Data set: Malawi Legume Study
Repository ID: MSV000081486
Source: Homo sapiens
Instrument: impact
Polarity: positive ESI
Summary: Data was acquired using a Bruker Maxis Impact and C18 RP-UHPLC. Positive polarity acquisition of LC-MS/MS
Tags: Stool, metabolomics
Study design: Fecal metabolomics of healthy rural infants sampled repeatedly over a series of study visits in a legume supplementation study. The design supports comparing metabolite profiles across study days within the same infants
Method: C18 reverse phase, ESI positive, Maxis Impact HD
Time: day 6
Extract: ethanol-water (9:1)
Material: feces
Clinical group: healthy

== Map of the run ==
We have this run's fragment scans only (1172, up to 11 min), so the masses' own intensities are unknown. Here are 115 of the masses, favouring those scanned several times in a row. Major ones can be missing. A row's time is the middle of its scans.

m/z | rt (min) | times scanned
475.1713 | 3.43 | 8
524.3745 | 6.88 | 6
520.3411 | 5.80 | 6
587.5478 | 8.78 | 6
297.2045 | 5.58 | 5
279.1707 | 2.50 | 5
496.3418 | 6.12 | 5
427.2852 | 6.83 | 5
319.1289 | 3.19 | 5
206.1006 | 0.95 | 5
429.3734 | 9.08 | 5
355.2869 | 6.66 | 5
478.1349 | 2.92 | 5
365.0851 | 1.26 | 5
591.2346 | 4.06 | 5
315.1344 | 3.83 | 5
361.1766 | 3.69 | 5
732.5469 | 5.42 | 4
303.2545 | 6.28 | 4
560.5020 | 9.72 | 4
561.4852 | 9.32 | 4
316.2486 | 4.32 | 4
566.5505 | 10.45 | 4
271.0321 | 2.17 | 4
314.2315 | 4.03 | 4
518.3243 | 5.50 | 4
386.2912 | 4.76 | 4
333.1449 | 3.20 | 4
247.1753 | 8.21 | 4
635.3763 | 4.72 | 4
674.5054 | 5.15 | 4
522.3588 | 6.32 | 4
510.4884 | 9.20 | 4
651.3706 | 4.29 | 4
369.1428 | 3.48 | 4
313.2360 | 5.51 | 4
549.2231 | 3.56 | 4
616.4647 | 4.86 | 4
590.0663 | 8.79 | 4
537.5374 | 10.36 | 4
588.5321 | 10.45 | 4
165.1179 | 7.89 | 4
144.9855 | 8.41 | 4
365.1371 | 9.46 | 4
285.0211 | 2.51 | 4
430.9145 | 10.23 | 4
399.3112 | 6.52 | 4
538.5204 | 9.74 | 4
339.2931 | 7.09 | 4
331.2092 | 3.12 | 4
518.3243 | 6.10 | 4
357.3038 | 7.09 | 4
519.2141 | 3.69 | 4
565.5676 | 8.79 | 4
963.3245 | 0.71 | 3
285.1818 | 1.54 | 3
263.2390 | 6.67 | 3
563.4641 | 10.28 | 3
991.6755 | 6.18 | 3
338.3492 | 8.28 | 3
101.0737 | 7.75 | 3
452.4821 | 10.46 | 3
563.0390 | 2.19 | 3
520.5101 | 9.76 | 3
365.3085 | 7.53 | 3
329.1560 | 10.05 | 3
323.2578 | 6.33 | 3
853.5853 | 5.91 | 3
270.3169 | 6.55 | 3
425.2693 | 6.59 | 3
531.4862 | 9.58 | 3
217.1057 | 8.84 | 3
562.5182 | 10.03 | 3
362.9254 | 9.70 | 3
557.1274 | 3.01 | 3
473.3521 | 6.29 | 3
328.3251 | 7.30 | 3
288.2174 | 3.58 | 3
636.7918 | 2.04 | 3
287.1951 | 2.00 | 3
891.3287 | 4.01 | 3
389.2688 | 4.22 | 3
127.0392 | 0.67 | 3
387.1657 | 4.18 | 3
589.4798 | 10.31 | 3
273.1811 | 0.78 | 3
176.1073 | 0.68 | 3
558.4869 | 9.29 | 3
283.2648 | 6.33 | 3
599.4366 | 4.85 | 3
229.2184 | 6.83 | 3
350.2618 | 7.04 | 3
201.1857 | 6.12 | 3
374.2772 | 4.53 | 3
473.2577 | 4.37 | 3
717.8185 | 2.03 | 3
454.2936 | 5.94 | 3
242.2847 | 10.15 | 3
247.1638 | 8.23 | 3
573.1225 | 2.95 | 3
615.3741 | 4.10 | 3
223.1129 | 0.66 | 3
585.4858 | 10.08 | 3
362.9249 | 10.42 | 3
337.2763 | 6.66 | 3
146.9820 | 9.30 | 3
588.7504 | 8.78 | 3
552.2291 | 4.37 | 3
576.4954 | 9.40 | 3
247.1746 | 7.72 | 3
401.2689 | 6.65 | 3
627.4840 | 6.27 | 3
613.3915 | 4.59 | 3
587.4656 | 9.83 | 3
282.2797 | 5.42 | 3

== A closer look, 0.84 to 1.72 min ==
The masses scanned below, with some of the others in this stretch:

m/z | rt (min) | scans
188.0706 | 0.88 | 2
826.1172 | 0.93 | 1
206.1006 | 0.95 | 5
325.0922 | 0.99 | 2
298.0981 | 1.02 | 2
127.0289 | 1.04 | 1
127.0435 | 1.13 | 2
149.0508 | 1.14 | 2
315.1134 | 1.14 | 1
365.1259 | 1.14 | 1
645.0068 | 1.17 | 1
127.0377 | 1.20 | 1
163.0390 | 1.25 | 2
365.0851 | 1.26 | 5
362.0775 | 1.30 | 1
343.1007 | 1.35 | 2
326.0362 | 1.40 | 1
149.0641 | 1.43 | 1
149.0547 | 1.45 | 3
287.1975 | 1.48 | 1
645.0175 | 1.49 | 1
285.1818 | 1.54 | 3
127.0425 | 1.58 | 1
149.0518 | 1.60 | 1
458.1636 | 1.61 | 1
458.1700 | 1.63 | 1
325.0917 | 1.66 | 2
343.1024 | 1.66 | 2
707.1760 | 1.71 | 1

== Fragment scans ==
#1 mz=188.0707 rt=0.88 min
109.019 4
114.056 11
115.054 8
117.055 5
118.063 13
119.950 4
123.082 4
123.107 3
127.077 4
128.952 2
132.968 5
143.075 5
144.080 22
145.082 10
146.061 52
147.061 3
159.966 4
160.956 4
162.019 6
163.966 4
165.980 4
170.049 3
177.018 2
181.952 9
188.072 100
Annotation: Ion formula C11H10NO2+; adduct and structure open. Confidence 0.98.
Peaks:
- 188.072 precursor
- 146.061 C9H8NO+ loss of C2H2O
- 144.080 C10H10N+ loss of CO2
- 115.054 C9H7+ loss of C2H3NO2

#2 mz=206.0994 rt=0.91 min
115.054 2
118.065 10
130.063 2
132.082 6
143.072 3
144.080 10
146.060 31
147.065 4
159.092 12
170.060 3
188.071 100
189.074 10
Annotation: Fragments with one fitting formula: 132.082 C9H10N+, 118.065 C8H8N+.

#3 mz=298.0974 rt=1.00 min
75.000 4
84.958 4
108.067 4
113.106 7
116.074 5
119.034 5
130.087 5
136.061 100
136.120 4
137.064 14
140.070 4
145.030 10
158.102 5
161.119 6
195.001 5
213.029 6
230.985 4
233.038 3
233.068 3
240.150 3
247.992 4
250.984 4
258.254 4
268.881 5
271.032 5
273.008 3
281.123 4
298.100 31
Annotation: Tentatively 5'-methylthioadenosine, CSCC1OC(n2cnc3c(N)ncnc32)C(O)C1O (C11H15N5O3S, [M+H]+). Confidence 0.56. Likely class: 5'-deoxyribonucleosides.
Peaks:
- 298.100 precursor
- 140.070 C7H10NO2+
- 136.061 C5H6N5+
- 130.087 C6H12NO2+
- 113.106 C6H13N2+
Structure candidates for C11H15N5O3S [M+H]+, most likely first:
- 5'-methylthioadenosine, CSCC1OC(n2cnc3c(N)ncnc32)C(O)C1O: 0.56
- CSC1C(O)C(CO)OC1n1cnc2c(N)ncnc21: 0.11
- CC1(n2cnc3c(N)ncnc32)OC(CO)C(O)C1S: 0.04
- not listed: 0.29

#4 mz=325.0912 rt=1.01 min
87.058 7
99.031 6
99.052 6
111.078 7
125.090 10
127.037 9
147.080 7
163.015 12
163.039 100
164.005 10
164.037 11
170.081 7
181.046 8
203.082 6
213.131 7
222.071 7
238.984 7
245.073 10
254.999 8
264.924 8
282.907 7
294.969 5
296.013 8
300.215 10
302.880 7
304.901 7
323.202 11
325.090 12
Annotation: Ion formula probably C15H17O8+. Confidence 0.66.
Peaks:
- 325.090 precursor
- 163.039 C9H7O3+
- 147.080 C10H11O+

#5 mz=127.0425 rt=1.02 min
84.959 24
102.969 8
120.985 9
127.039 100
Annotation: Reads as inorganic or metal-containing ion. Confidence 0.80.

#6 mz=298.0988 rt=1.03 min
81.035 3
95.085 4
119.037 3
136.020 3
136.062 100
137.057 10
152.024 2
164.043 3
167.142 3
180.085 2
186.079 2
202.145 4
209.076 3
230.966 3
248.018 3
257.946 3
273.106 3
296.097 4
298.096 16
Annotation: Tentatively 5'-methylthioadenosine, CSCC1OC(n2cnc3c(N)ncnc32)C(O)C1O (C11H15N5O3S, [M+H]+). Confidence 0.56.
Peaks:
- 298.096 precursor
- 136.062 C5H6N5+
Structure candidates for C11H15N5O3S [M+H]+, most likely first:
- 5'-methylthioadenosine, CSCC1OC(n2cnc3c(N)ncnc32)C(O)C1O: 0.56
- CSC1C(O)C(CO)OC1n1cnc2c(N)ncnc21: 0.13
- CC(O)C1OC(n2cnc3c(N)ncnc32)C(S)C1O: 0.03
- not listed: 0.28

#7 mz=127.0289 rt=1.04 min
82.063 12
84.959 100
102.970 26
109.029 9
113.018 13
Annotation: Reads as inorganic or metal-containing ion. Confidence 0.80.

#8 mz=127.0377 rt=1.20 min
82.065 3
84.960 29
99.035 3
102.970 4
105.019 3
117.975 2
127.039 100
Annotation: Reads as inorganic or metal-containing ion. Confidence 0.80.

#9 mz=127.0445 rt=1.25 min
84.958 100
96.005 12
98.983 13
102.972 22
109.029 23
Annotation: Reads as inorganic or metal-containing ion. A better scan would help confirm this. Confidence 0.62.

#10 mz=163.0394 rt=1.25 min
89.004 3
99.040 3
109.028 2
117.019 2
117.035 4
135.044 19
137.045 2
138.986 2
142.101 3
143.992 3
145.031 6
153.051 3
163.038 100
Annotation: Likely formula C9H6O3 ([M+H]+, ion C9H7O3+).

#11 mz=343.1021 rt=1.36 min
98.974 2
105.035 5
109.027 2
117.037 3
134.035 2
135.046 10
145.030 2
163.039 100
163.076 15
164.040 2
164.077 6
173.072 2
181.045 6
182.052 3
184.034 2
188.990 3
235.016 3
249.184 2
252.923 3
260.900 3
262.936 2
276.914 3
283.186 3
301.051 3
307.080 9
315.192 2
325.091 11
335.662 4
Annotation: Likely formula C15H18O9 ([M+H]+, ion C15H19O9+). Confidence 0.95. Likely class: Cinnamic acids and derivatives.
Peaks:
- 325.091 C15H17O8+ loss of H2O
- 307.080 C15H15O7+ loss of 2 H2O
- 163.076 C10H11O2+
- 163.039 C9H7O3+
Structure candidates for C15H18O9 [M+H]+, most likely first:
- Caffeic acid hexoside, O=C(C=Cc1ccc(O)c(O)c1)OC1OC(CO)C(O)C(O)C1O: 0.36
- O=C(C=Cc1ccc(O)c(O)c1)OC1C(O)C(O)OC(CO)C1O: 0.08
- O=C(C=Cc1ccc(O)c(O)c1)OC1C(O)OC(CO)C(O)C1O: 0.06
- O=C(C=Cc1ccc(O)c(O)c1)OC1C(CO)OC(O)C(O)C1O: 0.05
- not listed: 0.45

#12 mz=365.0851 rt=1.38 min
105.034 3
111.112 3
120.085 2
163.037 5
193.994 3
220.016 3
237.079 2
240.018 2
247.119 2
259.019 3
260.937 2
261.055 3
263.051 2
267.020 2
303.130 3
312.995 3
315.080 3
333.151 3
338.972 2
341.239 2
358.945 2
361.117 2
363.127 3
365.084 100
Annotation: Ion formula C15H18NaO9+; adduct and structure open. This ion alone may not settle the call.

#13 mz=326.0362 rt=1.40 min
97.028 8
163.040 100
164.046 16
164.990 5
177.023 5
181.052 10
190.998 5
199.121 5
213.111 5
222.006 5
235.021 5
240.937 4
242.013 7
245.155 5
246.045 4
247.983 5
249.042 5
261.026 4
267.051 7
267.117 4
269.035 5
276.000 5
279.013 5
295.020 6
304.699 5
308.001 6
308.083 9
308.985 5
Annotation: Tentatively Urothion, CSc1c(C(O)CO)sc2nc3nc(N)[nH]c(=O)c3nc12 (C11H11N5O3S2, [M+H]+). A better scan would help confirm this. Confidence 0.63.
Peaks:
- 276.000 C10H6N5OS2+
- 249.042 C10H9N4O2S+ loss of CH3NOS
- 246.045 C10H8N5OS+ loss of CH4O2S
- 177.023 C7H5N4S+
- 97.028 C5H5O2+
Structure candidates for C11H11N5O3S2 [M+H]+, most likely first:
- Urothion, CSc1c(C(O)CO)sc2nc3nc(N)[nH]c(=O)c3nc12: 0.63
- not listed: 0.37

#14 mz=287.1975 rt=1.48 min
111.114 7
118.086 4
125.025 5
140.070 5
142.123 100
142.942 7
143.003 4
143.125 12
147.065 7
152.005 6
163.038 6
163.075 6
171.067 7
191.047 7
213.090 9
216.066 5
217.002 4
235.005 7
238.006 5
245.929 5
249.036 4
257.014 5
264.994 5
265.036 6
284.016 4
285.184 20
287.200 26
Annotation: Likely formula C14H26N2O4 ([M+H]+, ion C14H27N2O4+). Confidence 0.90. Likely class: Carboxylic acids and derivatives. A better scan would help confirm this.
Peaks:
- 287.200 precursor
- 171.067 C8H11O4+
- 147.065 C6H11O4+
- 142.123 C8H16NO+
- 140.070 C7H10NO2+

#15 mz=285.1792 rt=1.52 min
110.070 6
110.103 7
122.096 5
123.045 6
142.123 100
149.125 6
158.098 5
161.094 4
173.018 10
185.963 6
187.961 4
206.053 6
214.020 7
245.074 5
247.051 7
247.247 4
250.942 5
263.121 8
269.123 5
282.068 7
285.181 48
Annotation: Ion formula probably C14H25N2O4+. A better scan would help confirm this. Confidence 0.67.
Peaks:
- 285.181 precursor
- 158.098 C11H12N+
- 142.123 C8H16NO+
- 123.045 C7H7O2+
- 122.096 C8H12N+

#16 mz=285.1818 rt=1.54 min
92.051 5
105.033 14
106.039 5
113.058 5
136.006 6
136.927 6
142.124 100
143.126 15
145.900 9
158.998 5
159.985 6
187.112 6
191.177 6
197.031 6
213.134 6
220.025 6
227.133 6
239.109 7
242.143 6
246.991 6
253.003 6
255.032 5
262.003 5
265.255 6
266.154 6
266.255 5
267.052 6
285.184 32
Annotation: Ion formula probably C14H25N2O4+. A better scan would help confirm this. Much of the strong signal is not assigned to this ion.

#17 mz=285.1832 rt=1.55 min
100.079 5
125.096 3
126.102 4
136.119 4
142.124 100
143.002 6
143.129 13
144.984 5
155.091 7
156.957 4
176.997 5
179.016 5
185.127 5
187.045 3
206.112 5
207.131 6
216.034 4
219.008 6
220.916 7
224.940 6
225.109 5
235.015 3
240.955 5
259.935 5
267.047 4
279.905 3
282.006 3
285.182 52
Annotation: Likely formula C14H24N2O4 ([M+H]+, ion C14H25N2O4+). A better scan would help confirm this. Confidence 0.81.
Peaks:
- 285.182 precursor
- 142.124 C8H16NO+

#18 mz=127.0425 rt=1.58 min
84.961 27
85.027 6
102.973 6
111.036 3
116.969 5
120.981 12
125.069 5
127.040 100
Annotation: Reads as inorganic or metal-containing ion. A better scan would help confirm this. Confidence 0.64.

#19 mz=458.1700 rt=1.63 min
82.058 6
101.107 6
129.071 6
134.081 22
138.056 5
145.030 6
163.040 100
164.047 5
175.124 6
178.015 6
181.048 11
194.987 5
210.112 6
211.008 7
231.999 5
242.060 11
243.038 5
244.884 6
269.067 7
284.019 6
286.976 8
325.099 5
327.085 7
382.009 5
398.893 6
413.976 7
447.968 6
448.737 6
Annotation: Fragments with one fitting formula: 134.081 C5H12NO3+, 129.071 C10H9+, 101.107 C5H13N2+.

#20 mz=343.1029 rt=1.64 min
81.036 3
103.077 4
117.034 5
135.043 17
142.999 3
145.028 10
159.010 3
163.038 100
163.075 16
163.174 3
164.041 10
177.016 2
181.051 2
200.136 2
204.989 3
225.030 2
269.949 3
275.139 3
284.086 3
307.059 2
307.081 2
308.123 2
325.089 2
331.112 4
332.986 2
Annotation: Ion formula probably C15H19O9+. This ion alone may not settle the call. Confidence 0.80.
Peaks:
- 163.075 C10H11O2+
- 163.038 C9H7O3+
- 145.028 C9H5O2+
- 117.034 C8H5O+

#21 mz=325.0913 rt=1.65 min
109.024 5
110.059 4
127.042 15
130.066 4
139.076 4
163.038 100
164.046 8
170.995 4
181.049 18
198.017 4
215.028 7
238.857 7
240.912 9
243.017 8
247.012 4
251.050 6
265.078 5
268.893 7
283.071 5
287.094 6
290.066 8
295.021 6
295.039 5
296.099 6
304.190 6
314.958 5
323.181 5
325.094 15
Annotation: Ion formula probably C15H17O8+. Confidence 0.84.
Peaks:
- 325.094 precursor
- 181.049 C9H9O4+
- 163.038 C9H7O3+
- 139.076 C8H11O2+

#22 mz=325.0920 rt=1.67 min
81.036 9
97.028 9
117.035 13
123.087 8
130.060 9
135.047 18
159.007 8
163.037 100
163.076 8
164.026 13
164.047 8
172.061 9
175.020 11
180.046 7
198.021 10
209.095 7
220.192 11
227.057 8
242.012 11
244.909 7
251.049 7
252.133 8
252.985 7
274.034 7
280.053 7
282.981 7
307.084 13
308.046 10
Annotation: Ion formula probably C15H17O8+. A better scan would help confirm this. Much of the strong signal is not assigned to this ion.

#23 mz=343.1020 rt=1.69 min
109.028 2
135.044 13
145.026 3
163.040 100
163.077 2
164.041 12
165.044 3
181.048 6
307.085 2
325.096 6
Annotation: Ion formula probably C15H19O9+. This ion alone may not settle the call. Confidence 0.76.
Peaks:
- 181.048 C9H9O4+
- 163.040 C9H7O3+
- 135.044 C8H7O2+

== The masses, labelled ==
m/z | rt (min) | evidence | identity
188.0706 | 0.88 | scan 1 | C11H10NO2+
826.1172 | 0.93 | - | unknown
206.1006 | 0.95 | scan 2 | unknown
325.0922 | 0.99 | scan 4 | tentatively C15H17O8+
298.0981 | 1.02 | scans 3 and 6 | tentatively 5'-methylthioadenosine, C11H15N5O3S [M+H]+
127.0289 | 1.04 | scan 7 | probably an inorganic or metal-containing ion
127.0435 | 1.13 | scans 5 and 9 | probably an inorganic or metal-containing ion
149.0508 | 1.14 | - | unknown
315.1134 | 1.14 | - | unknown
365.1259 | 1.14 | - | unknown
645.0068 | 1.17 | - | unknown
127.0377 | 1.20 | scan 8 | probably an inorganic or metal-containing ion
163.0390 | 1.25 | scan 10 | probably C9H6O3 [M+H]+
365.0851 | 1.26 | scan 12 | probably C15H18NaO9+
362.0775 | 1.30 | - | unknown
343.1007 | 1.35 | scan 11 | probably C15H18O9 [M+H]+
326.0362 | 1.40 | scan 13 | tentatively Urothion, C11H11N5O3S2 [M+H]+
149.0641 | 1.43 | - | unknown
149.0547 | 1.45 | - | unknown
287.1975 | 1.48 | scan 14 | probably C14H26N2O4 [M+H]+
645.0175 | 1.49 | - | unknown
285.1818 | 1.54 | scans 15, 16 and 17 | probably C14H24N2O4 [M+H]+
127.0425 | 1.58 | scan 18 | probably an inorganic or metal-containing ion
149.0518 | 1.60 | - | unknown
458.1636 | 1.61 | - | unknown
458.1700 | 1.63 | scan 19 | unknown
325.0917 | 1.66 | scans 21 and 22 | tentatively C15H17O8+
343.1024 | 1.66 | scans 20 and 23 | tentatively C15H19O9+
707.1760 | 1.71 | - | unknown